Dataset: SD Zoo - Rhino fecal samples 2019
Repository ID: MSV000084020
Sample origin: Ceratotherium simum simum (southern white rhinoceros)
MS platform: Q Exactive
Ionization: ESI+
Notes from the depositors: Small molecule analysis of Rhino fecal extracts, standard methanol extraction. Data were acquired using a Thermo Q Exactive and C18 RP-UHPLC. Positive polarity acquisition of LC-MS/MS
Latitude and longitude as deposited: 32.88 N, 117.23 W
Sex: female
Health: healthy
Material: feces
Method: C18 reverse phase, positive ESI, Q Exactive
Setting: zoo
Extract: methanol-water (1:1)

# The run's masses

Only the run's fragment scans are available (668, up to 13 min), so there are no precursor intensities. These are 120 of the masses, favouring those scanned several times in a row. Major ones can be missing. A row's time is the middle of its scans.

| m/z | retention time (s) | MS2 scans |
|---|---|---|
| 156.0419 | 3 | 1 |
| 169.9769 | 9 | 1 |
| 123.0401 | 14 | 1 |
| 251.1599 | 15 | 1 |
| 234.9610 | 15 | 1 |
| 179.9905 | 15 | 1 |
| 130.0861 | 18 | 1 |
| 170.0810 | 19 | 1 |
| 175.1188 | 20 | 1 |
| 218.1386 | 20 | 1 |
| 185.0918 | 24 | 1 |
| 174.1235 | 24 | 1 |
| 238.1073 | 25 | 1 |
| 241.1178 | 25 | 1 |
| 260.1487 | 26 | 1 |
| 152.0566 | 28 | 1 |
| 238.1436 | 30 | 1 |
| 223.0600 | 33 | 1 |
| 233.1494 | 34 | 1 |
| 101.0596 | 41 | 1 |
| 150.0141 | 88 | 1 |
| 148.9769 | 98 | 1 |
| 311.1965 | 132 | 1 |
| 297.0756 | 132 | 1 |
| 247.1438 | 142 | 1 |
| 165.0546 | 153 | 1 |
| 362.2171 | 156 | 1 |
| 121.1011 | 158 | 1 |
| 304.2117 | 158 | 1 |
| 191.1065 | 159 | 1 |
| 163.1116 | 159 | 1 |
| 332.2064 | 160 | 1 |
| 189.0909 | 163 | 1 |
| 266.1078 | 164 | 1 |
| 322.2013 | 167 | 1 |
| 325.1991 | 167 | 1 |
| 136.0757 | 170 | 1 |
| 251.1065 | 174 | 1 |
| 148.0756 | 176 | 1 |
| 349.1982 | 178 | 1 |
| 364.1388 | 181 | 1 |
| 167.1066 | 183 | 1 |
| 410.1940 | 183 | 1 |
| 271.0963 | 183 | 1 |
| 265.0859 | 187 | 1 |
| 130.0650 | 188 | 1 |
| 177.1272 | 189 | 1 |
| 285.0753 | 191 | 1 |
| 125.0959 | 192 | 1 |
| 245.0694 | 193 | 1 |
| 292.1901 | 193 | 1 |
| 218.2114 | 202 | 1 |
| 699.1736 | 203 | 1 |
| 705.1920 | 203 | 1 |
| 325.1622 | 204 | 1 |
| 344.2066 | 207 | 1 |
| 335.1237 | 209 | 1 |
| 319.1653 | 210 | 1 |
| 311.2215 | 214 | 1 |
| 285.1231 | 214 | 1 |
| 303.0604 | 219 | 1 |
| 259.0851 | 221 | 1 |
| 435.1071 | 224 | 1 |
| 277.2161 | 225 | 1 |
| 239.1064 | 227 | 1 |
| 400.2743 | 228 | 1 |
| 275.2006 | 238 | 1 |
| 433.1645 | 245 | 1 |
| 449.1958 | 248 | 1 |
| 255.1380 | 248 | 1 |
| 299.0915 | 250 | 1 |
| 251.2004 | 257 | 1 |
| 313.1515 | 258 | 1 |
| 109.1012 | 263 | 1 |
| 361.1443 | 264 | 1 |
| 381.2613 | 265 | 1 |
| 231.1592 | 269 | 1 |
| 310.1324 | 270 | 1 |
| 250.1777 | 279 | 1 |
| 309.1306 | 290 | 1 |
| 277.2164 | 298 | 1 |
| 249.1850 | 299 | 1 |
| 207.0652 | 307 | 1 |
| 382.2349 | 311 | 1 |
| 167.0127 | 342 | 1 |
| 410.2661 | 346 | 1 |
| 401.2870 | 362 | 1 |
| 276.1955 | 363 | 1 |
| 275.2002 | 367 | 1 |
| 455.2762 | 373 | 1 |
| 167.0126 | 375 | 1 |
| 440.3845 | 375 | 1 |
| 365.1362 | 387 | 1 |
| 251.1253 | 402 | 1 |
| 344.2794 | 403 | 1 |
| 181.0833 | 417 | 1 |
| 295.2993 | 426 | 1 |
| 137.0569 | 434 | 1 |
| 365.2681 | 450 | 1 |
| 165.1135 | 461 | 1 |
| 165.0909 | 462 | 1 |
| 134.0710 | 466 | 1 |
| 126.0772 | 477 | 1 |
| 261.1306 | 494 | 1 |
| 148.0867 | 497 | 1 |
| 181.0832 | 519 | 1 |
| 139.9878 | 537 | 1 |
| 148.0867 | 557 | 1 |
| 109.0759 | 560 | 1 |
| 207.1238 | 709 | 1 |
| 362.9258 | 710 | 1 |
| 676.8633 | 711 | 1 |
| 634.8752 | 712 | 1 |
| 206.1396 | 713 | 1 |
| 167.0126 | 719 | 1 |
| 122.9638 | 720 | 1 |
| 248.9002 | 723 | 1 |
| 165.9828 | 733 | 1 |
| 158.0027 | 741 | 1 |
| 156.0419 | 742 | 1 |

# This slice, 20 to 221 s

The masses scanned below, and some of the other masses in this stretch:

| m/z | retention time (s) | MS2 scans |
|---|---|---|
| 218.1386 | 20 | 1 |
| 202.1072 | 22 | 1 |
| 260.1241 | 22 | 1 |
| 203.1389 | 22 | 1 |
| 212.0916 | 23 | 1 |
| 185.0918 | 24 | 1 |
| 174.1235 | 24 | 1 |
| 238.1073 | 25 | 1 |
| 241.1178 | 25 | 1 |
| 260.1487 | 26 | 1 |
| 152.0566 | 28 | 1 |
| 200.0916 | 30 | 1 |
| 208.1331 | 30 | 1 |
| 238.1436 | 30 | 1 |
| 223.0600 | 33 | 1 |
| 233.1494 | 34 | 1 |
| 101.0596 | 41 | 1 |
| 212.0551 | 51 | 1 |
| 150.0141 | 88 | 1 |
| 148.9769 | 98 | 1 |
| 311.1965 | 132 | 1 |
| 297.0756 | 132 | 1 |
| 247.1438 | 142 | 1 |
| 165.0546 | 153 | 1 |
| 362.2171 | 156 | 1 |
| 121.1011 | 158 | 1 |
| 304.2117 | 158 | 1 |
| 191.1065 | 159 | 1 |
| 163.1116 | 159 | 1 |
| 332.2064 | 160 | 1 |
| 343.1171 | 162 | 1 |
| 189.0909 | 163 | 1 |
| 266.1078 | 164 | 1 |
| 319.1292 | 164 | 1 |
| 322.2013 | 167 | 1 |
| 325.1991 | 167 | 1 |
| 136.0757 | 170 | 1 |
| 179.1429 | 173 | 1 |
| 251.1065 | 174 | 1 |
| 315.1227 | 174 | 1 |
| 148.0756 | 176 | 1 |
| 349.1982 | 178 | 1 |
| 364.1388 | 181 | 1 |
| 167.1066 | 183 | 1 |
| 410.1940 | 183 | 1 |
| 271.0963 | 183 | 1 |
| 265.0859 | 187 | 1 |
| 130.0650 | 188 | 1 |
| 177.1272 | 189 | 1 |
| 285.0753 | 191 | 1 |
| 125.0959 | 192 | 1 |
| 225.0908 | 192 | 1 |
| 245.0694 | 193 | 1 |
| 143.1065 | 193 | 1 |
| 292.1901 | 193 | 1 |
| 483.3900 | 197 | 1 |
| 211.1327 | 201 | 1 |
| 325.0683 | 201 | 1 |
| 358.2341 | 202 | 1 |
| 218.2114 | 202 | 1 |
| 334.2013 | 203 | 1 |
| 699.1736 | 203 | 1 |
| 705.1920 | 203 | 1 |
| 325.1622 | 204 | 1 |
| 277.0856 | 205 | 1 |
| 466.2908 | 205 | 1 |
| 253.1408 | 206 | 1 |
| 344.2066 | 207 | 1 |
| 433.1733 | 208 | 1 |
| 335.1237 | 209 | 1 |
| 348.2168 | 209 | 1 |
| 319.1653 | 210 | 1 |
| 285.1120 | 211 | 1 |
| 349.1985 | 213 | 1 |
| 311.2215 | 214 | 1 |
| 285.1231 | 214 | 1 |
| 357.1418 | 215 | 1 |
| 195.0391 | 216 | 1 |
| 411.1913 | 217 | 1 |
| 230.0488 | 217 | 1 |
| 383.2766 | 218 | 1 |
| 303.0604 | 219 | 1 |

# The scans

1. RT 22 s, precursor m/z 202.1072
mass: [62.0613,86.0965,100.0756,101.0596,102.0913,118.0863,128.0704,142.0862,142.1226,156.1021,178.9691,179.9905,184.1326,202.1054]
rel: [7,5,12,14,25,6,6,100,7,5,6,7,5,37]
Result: The ion is C9H16NO4+.
Assigned peaks:
- 202.1054 precursor
- 156.1021 C8H14NO2+ (loss of CH2O2)
- 142.0862 C7H12NO2+ (loss of C2H4O2)
- 128.0704 C6H10NO2+ (loss of C3H6O2)
- 118.0863 C5H12NO2+ (loss of C4H4O2)
- 102.0913 C5H12NO+
- 101.0596 C5H9O2+
- 100.0756 C5H10NO+
- 86.0965 C5H12N+

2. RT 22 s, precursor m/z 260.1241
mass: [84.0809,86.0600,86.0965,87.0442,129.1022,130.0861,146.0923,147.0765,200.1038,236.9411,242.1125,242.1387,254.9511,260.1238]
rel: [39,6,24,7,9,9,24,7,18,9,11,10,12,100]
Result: Ion C10H18N3O5+, likely [M+H]+ of C10H17N3O5; structure open. Likely class: Carboxylic acids and derivatives.
Assigned peaks:
- 260.1238 precursor
- 200.1038 C8H14N3O3+ (loss of C2H4O2)
- 147.0765 C5H11N2O3+
- 146.0923 C5H12N3O2+
- 130.0861 C6H12NO2+
- 129.1022 C6H13N2O+
- 87.0442 C4H7O2+
- 86.0965 C5H12N+
- 86.0600 C4H8NO+
- 84.0809 C5H10N+

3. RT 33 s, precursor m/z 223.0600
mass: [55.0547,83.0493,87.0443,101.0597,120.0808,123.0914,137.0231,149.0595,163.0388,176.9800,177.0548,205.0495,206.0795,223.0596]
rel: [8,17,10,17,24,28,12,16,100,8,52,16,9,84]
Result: Ion C11H11O5+; neutral C11H10O5, RDBE 7; structure open.
Assigned peaks:
- 223.0596 precursor
- 205.0495 C11H9O4+ (loss of H2O)
- 177.0548 C10H9O3+ (loss of CH2O2)
- 163.0388 C9H7O3+ (loss of C2H4O2)
- 149.0595 C9H9O2+ (loss of C2H2O3)
- 137.0231 C7H5O3+ (loss of C4H6O2)
- 87.0443 C4H7O2+
- 83.0493 C5H7O+
- 55.0547 C4H7+

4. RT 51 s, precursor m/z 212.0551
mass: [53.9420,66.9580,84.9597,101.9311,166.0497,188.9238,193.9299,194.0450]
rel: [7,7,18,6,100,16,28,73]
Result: Ion C9H10NO5+, likely [M+H]+ of C9H9NO5; structure open.
Assigned peaks:
- 194.0450 C9H8NO4+ (loss of H2O)
- 166.0497 C8H8NO3+ (loss of CH2O2)
Ranked candidates for C9H9NO5 [M+H]+:
- DIMBOA, COc1ccc2c(c1)OC(O)C(=O)N2O, p=0.35
- 4-(3,5-dihydroxy-2-pyridinyl)-4-oxobutanoic acid, O=C(O)CCC(=O)c1ncc(O)cc1O, p=0.04
- O=C(O)CNc1cc(C(=O)O)ccc1O (in silico), p=0.03
- none of these, p=0.58

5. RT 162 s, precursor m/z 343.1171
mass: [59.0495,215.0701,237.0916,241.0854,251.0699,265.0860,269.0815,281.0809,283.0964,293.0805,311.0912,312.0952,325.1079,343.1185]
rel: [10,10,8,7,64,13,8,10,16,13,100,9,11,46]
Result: The ion is C19H19O6+.
Assigned peaks:
- 343.1185 precursor
- 325.1079 C19H17O5+ (loss of H2O)
- 311.0912 C18H15O5+ (loss of CH4O)
- 293.0805 C18H13O4+
- 283.0964 C17H15O4+ (loss of C2H4O2)
- 281.0809 C17H13O4+ (loss of C2H6O2)
- 269.0815 C16H13O4+ (loss of C3H6O2)
- 265.0860 C17H13O3+ (loss of C2H6O3)
- 251.0699 C16H11O3+ (loss of C3H8O3)
- 241.0854 C15H13O3+
- 237.0916 C16H13O2+
- 215.0701 C13H11O3+
- 59.0495 C3H7O+

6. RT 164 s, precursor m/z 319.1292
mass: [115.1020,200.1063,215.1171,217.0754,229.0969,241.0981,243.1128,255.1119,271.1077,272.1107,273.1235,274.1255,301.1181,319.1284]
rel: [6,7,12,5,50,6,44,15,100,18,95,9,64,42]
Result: Ion C16H19N2O5+, likely [M+H]+ of C16H18N2O5; structure open.
Assigned peaks:
- 319.1284 precursor
- 301.1181 C16H17N2O4+ (loss of H2O)
- 273.1235 C15H17N2O3+ (loss of CH2O2)
- 271.1077 C15H15N2O3+ (loss of CH4O2)
- 255.1119 C15H15N2O2+ (loss of CH2O2 + H2O)
- 243.1128 C14H15N2O2+ (loss of C2H4O3)
- 241.0981 C14H13N2O2+ (loss of C2H6O3)
- 229.0969 C13H13N2O2+ (loss of C3H6O3)
- 217.0754 C15H9N2+
- 215.1171 C13H15N2O+
- 200.1063 C13H14NO+

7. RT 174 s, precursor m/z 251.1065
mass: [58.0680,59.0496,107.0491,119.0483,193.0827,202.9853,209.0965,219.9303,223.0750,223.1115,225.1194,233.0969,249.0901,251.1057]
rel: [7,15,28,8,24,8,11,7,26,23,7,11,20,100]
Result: The ion is C17H15O2+.
Assigned peaks:
- 251.1057 precursor
- 233.0969 C17H13O+ (loss of H2O)
- 223.1115 C16H15O+ (loss of CO)
- 223.0750 C15H11O2+ (loss of C2H4)
- 209.0965 C15H13O+ (loss of C2H2O)
- 119.0483 C8H7O+
- 107.0491 C7H7O+
- 59.0496 C3H7O+

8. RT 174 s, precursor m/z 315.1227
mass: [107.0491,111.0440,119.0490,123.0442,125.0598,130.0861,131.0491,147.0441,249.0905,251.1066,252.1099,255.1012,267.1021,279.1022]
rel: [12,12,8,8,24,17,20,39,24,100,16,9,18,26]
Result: Ion C18H19O5+, likely [M+H]+ of C18H18O5; structure open.
Assigned peaks:
- 279.1022 C18H15O3+ (loss of 2 H2O)
- 267.1021 C17H15O3+ (loss of CH4O2)
- 255.1012 C16H15O3+ (loss of C2H4O2)
- 251.1066 C17H15O2+ (loss of CH2O2 + H2O)
- 249.0905 C17H13O2+
- 147.0441 C9H7O2+
- 131.0491 C9H7O+
- 125.0598 C7H9O2+
- 123.0442 C7H7O2+
- 119.0490 C8H7O+
- 111.0440 C6H7O2+
- 107.0491 C7H7O+

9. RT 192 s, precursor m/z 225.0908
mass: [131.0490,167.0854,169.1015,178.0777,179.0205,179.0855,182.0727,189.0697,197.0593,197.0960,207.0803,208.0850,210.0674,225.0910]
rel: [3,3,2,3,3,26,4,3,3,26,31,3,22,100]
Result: The ion is C15H13O2+.
Assigned peaks:
- 225.0910 precursor
- 210.0674 C14H10O2+•
- 207.0803 C15H11O+ (loss of H2O)
- 197.0960 C14H13O+ (loss of CO)
- 197.0593 C13H9O2+ (loss of C2H4)
- 189.0697 C15H9+ (loss of 2 H2O)
- 182.0727 C13H10O+•
- 179.0855 C14H11+ (loss of CH2O2)
- 169.1015 C13H13+ (loss of C2O2)
- 167.0854 C13H11+ (loss of C2H2O2)
- 131.0490 C9H7O+ (loss of C6H6O)

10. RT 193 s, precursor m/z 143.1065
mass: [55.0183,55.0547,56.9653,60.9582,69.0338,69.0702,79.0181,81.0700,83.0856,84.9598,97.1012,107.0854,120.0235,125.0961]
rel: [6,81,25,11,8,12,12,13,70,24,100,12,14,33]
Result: Ion C8H15O2+, likely [M+H]+ of C8H14O2; structure open.
Assigned peaks:
- 125.0961 C8H13O+ (loss of H2O)
- 107.0854 C8H11+ (loss of 2 H2O)
- 97.1012 C7H13+ (loss of CH2O2)
- 83.0856 C6H11+ (loss of C2H4O2)
- 81.0700 C6H9+ (loss of C2H6O2)
- 69.0702 C5H9+ (loss of C3H6O2)
- 69.0338 C4H5O+ (loss of C4H10O)
- 55.0547 C4H7+ (loss of C4H8O2)
- 55.0183 C3H3O+ (loss of C5H12O)
Ranked candidates for C8H14O2 [M+H]+:
- CCCC1CCCC(=O)O1, p=0.11
- none of these, p=0.89

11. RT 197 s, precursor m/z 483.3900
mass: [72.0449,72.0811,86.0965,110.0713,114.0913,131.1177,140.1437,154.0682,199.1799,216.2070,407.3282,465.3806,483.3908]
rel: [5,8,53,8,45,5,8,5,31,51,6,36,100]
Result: Ion C26H51N4O4+, likely [M+H]+ of C26H50N4O4; structure open.
Assigned peaks:
- 483.3908 precursor
- 465.3806 C26H49N4O3+ (loss of H2O)
- 216.2070 C11H26N3O+
- 199.1799 C11H23N2O+
- 140.1437 C9H18N+
- 131.1177 C6H15N2O+
- 114.0913 C6H12NO+
- 110.0713 C5H8N3+
- 86.0965 C5H12N+
- 72.0811 C4H10N+
- 72.0449 C3H6NO+

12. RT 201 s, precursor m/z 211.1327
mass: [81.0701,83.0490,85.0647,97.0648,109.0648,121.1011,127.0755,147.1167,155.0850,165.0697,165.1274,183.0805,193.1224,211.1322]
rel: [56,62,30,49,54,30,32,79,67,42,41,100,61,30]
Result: The ion is C12H19O3+.
Assigned peaks:
- 211.1322 precursor
- 193.1224 C12H17O2+ (loss of H2O)
- 165.1274 C11H17O+ (loss of CH2O2)
- 147.1167 C11H15+ (loss of CH2O2 + H2O)
- 127.0755 C7H11O2+ (loss of C5H8O)
- 121.1011 C9H13+ (loss of C3H6O3)
- 109.0648 C7H9O+
- 97.0648 C6H9O+
- 85.0647 C5H9O+
- 83.0490 C5H7O+
- 81.0701 C6H9+

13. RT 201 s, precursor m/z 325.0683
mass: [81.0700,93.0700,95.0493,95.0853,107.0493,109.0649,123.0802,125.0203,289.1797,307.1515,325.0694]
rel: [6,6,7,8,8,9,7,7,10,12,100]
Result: Ion formula probably C16H14NaO6+.
Assigned peaks:
- 325.0694 precursor
- 125.0203 C4H6NaO3+
- 123.0802 C8H11O+
- 109.0649 C7H9O+
- 107.0493 C7H7O+
- 95.0493 C6H7O+
- 93.0700 C7H9+
- 81.0700 C6H9+
Ranked candidates for C16H14O6 [M+Na]+:
- COc1cc(C(=O)C(=O)c2ccc(O)c(OC)c2)ccc1O, p=0.20
- 4-[2-(4-carboxyphenoxy)ethoxy]benzoic acid, O=C(O)c1ccc(OCCOc2ccc(C(=O)O)cc2)cc1, p=0.04
- none of these, p=0.76

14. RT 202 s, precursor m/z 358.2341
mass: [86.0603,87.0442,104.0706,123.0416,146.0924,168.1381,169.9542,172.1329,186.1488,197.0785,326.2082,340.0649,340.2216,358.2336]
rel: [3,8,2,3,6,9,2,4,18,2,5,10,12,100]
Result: Ion formula probably C17H32N3O5+. This scan alone may not settle the call.
Assigned peaks:
- 358.2336 precursor
- 326.2082 C16H28N3O4+ (loss of CH4O)
- 197.0785 C8H11N3O3+•
- 186.1488 C10H20NO2+
- 172.1329 C9H18NO2+
- 168.1381 C10H18NO+
- 146.0924 C5H12N3O2+
- 104.0706 C4H10NO2+
- 87.0442 C4H7O2+
- 86.0603 C4H8NO+

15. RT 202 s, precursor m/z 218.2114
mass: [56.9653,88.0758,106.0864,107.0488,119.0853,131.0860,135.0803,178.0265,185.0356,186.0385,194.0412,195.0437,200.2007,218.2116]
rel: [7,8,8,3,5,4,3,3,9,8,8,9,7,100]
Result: The ion is C12H28NO2+.

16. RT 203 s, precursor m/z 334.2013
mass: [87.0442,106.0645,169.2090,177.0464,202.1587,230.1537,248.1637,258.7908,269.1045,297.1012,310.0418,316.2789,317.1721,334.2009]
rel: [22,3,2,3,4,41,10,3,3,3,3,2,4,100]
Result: The ion is C19H28NO4+.
Assigned peaks:
- 334.2009 precursor
- 248.1637 C15H22NO2+ (loss of C4H6O2)
- 230.1537 C15H20NO+
- 202.1587 C14H20N+
- 106.0645 C7H8N+
- 87.0442 C4H7O2+

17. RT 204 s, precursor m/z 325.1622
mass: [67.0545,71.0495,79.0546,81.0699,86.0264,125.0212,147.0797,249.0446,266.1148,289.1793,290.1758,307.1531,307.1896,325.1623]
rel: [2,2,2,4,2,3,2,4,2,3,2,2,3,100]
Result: Ion formula probably C15H26NaO6+.
Assigned peaks:
- 325.1623 precursor
- 147.0797 C10H11O+
- 125.0212 C4H6NaO3+
- 81.0699 C6H9+
- 79.0546 C6H7+
- 71.0495 C4H7O+
- 67.0545 C5H7+

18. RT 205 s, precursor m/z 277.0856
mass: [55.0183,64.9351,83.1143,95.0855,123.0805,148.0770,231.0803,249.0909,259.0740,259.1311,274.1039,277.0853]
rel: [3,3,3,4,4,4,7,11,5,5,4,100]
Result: The ion is C18H13O3+.

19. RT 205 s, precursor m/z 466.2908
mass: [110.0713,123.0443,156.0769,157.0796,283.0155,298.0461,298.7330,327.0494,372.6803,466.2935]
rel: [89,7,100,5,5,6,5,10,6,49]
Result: Ion formula probably C24H40N3O6+.
Assigned peaks:
- 466.2935 precursor
- 156.0769 C6H10N3O2+
- 123.0443 C7H7O2+
- 110.0713 C5H8N3+

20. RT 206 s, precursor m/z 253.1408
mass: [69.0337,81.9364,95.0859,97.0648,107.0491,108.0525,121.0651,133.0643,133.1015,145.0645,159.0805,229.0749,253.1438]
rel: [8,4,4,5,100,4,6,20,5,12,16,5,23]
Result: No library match. Candidate ion formulas, none certain: C12H22NaO4+ 0.19. By mass alone: 97.0648 C6H9O+, 69.0337 C4H5O+.

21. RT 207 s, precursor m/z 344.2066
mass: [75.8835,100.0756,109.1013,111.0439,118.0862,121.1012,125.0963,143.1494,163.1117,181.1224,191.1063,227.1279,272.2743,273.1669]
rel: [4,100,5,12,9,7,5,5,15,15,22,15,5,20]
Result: Ion C17H30NO6+, likely [M+H]+ of C17H29NO6; structure open.
Assigned peaks:
- 227.1279 C12H19O4+
- 181.1224 C11H17O2+
- 163.1117 C11H15O+
- 125.0963 C8H13O+
- 121.1012 C9H13+
- 118.0862 C5H12NO2+
- 111.0439 C6H7O2+
- 109.1013 C8H13+
- 100.0756 C5H10NO+

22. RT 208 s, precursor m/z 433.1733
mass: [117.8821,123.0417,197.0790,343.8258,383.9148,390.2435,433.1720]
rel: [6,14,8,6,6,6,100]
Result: Ion formula probably C23H26N2NaO5+.

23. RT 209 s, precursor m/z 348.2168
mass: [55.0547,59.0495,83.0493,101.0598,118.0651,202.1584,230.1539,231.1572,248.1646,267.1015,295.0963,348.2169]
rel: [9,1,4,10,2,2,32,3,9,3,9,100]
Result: Ion formula probably C20H30NO4+.
Assigned peaks:
- 348.2169 precursor
- 248.1646 C15H22NO2+
- 230.1539 C15H20NO+
- 202.1584 C14H20N+
- 118.0651 C8H8N+
- 101.0598 C5H9O2+
- 83.0493 C5H7O+
- 59.0495 C3H7O+
- 55.0547 C4H7+
Ranked candidates for C20H30NO4 [M]+:
- O=C(O)CCCCCCCC=Cc1cccc[n+]1CCCCC(=O)O (in silico), p=0.13
- O=C(O)CCCCCCCC=Cc1ccc[n+](CCCCC(=O)O)c1 (in silico), p=0.04
- none of these, p=0.83

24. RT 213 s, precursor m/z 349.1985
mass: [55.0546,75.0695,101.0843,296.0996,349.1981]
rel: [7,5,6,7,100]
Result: The ion is C18H30NaO5+. Another ion of the same compound would help confirm this.

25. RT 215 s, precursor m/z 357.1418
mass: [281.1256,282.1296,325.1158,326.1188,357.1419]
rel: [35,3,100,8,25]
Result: Ion C17H22N2NaO5+, likely [M+Na]+ of C17H22N2O5; structure open. Likely class: Carboxylic acids and derivatives.
Assigned peaks:
- 357.1419 precursor
- 325.1158 C16H18N2NaO4+ (loss of CH4O)
- 281.1256 C15H18N2NaO2+ (loss of C2H4O3)

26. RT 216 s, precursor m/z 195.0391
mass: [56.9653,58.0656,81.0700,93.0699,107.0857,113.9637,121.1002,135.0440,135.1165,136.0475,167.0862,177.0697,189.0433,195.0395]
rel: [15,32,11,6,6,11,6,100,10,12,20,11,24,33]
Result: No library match. Formula: undetermined.

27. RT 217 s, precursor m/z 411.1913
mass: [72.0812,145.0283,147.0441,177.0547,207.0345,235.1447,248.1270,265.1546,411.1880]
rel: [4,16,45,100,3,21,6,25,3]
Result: [M+H]+ of C23H26N2O5, probably COc1cc(C=CC(=O)NCCCCNC(=O)C=Cc2ccc(O)cc2)ccc1O. Likely class: Cinnamic acids and derivatives.
Assigned peaks:
- 411.1880 precursor
- 265.1546 C14H21N2O3+
- 235.1447 C13H19N2O2+ (*NCCCCNC(=O)C=Cc1ccc(O)cc1)
- 177.0547 C10H9O3+ feruloyl acylium
- 147.0441 C9H7O2+ coumaroyl acylium
- 145.0283 C9H5O2+
Ranked candidates for C23H26N2O5 [M+H]+:
- COc1cc(C=CC(=O)NCCCCNC(=O)C=Cc2ccc(O)cc2)ccc1O, p=0.71
- Coumaroyl feruloylputrescine, COc1cc(C=CC(=O)N(CCCCN)C(=O)C=Cc2ccc(O)cc2)ccc1O, p=0.04
- none of these, p=0.25

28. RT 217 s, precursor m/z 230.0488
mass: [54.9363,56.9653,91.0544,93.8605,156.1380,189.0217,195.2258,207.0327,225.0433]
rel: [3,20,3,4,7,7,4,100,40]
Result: Reads as siloxane background ion.

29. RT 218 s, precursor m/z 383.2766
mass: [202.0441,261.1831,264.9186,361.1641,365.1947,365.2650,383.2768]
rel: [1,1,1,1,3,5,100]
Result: Ion formula probably C20H40NaO5+. This scan alone may not settle the call.

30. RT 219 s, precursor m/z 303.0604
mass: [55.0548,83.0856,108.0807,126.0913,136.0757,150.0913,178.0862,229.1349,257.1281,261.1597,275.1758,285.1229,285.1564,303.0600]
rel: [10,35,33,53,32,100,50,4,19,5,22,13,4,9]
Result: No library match. Formula: undetermined. By mass alone: 136.0757 C8H10NO+, 108.0807 C7H10N+, 83.0856 C6H11+.

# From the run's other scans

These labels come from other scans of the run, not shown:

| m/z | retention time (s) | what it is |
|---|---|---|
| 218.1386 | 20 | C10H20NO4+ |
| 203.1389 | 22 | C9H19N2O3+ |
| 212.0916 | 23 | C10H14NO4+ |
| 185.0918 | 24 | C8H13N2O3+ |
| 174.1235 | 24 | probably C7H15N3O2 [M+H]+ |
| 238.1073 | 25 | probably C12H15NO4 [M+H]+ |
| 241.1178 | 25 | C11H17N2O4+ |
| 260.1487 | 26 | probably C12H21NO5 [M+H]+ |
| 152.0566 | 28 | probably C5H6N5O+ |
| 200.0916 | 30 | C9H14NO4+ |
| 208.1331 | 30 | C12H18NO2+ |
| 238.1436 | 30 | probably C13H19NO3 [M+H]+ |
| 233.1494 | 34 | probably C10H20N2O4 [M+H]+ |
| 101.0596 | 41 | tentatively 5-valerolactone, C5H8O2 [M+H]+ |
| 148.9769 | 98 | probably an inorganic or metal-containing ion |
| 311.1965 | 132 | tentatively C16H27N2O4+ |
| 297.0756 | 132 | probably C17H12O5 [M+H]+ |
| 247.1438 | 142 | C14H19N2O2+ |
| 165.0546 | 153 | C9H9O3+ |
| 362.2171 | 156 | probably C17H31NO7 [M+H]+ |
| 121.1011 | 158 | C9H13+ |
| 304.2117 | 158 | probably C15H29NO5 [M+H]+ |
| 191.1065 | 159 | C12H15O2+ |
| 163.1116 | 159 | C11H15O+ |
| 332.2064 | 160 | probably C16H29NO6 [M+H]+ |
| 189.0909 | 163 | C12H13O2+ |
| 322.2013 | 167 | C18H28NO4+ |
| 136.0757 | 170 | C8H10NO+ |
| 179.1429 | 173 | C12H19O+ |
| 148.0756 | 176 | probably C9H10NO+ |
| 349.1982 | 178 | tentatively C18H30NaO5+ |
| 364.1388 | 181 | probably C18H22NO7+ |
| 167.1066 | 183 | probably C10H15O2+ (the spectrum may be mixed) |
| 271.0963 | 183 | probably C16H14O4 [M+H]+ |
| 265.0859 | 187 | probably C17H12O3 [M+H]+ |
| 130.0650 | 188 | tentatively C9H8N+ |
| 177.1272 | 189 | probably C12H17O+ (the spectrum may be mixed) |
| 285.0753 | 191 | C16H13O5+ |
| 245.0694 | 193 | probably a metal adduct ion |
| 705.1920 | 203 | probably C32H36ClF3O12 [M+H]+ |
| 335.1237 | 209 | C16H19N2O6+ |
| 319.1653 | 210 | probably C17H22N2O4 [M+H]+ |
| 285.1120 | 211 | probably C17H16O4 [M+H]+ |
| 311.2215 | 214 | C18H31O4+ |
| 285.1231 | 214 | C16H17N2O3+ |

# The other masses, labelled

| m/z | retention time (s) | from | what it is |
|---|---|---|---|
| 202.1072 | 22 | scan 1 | C9H16NO4+ |
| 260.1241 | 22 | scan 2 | probably C10H17N3O5 [M+H]+ |
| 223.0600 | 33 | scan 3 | C11H11O5+ |
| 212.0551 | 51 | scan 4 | probably C9H9NO5 [M+H]+ |
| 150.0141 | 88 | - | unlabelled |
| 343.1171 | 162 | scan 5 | C19H19O6+ |
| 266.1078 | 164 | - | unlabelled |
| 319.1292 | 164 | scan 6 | probably C16H18N2O5 [M+H]+ |
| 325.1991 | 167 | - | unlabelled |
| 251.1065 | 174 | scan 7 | C17H15O2+ |
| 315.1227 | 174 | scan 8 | probably C18H18O5 [M+H]+ |
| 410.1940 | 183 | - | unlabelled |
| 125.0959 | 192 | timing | probably [M+H-H2O]+ of the molecule that gives 143.1065 (C8H14O2) |
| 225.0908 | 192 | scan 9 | C15H13O2+ |
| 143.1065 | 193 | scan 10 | probably C8H14O2 [M+H]+ |
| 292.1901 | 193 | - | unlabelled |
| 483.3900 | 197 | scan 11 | probably C26H50N4O4 [M+H]+ |
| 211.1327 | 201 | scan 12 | C12H19O3+ |
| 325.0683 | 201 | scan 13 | tentatively C16H14NaO6+ |
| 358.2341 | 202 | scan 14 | tentatively C17H32N3O5+ |
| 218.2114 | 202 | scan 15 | probably C12H28NO2+ |
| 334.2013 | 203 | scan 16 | C19H28NO4+ |
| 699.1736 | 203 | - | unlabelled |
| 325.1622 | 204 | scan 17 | tentatively C15H26NaO6+ |
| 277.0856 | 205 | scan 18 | probably C18H13O3+ |
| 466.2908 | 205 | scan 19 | tentatively C24H40N3O6+ |
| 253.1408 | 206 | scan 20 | unlabelled |
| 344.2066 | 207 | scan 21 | probably C17H29NO6 [M+H]+ |
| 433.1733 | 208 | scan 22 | tentatively C23H26N2NaO5+ |
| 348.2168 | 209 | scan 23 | tentatively C20H30NO4+ |
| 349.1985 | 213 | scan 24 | probably C18H30NaO5+ |
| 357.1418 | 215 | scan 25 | probably C17H22N2O5 [M+Na]+ |
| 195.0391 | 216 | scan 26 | unlabelled |
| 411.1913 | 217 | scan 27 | likely COc1cc(C=CC(=O)NCCCCNC(=O)C=Cc2ccc(O)cc2)ccc1O, C23H26N2O5 [M+H]+ |
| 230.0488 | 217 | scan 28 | probably a siloxane background ion |
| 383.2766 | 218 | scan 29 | tentatively C20H40NaO5+ |
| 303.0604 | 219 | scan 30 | unlabelled |

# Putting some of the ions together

- At 193 s, 2 masses probably come from one molecule, C8H14O2: 143.1065 [M+H]+ and 125.0959 [M+H-H2O]+.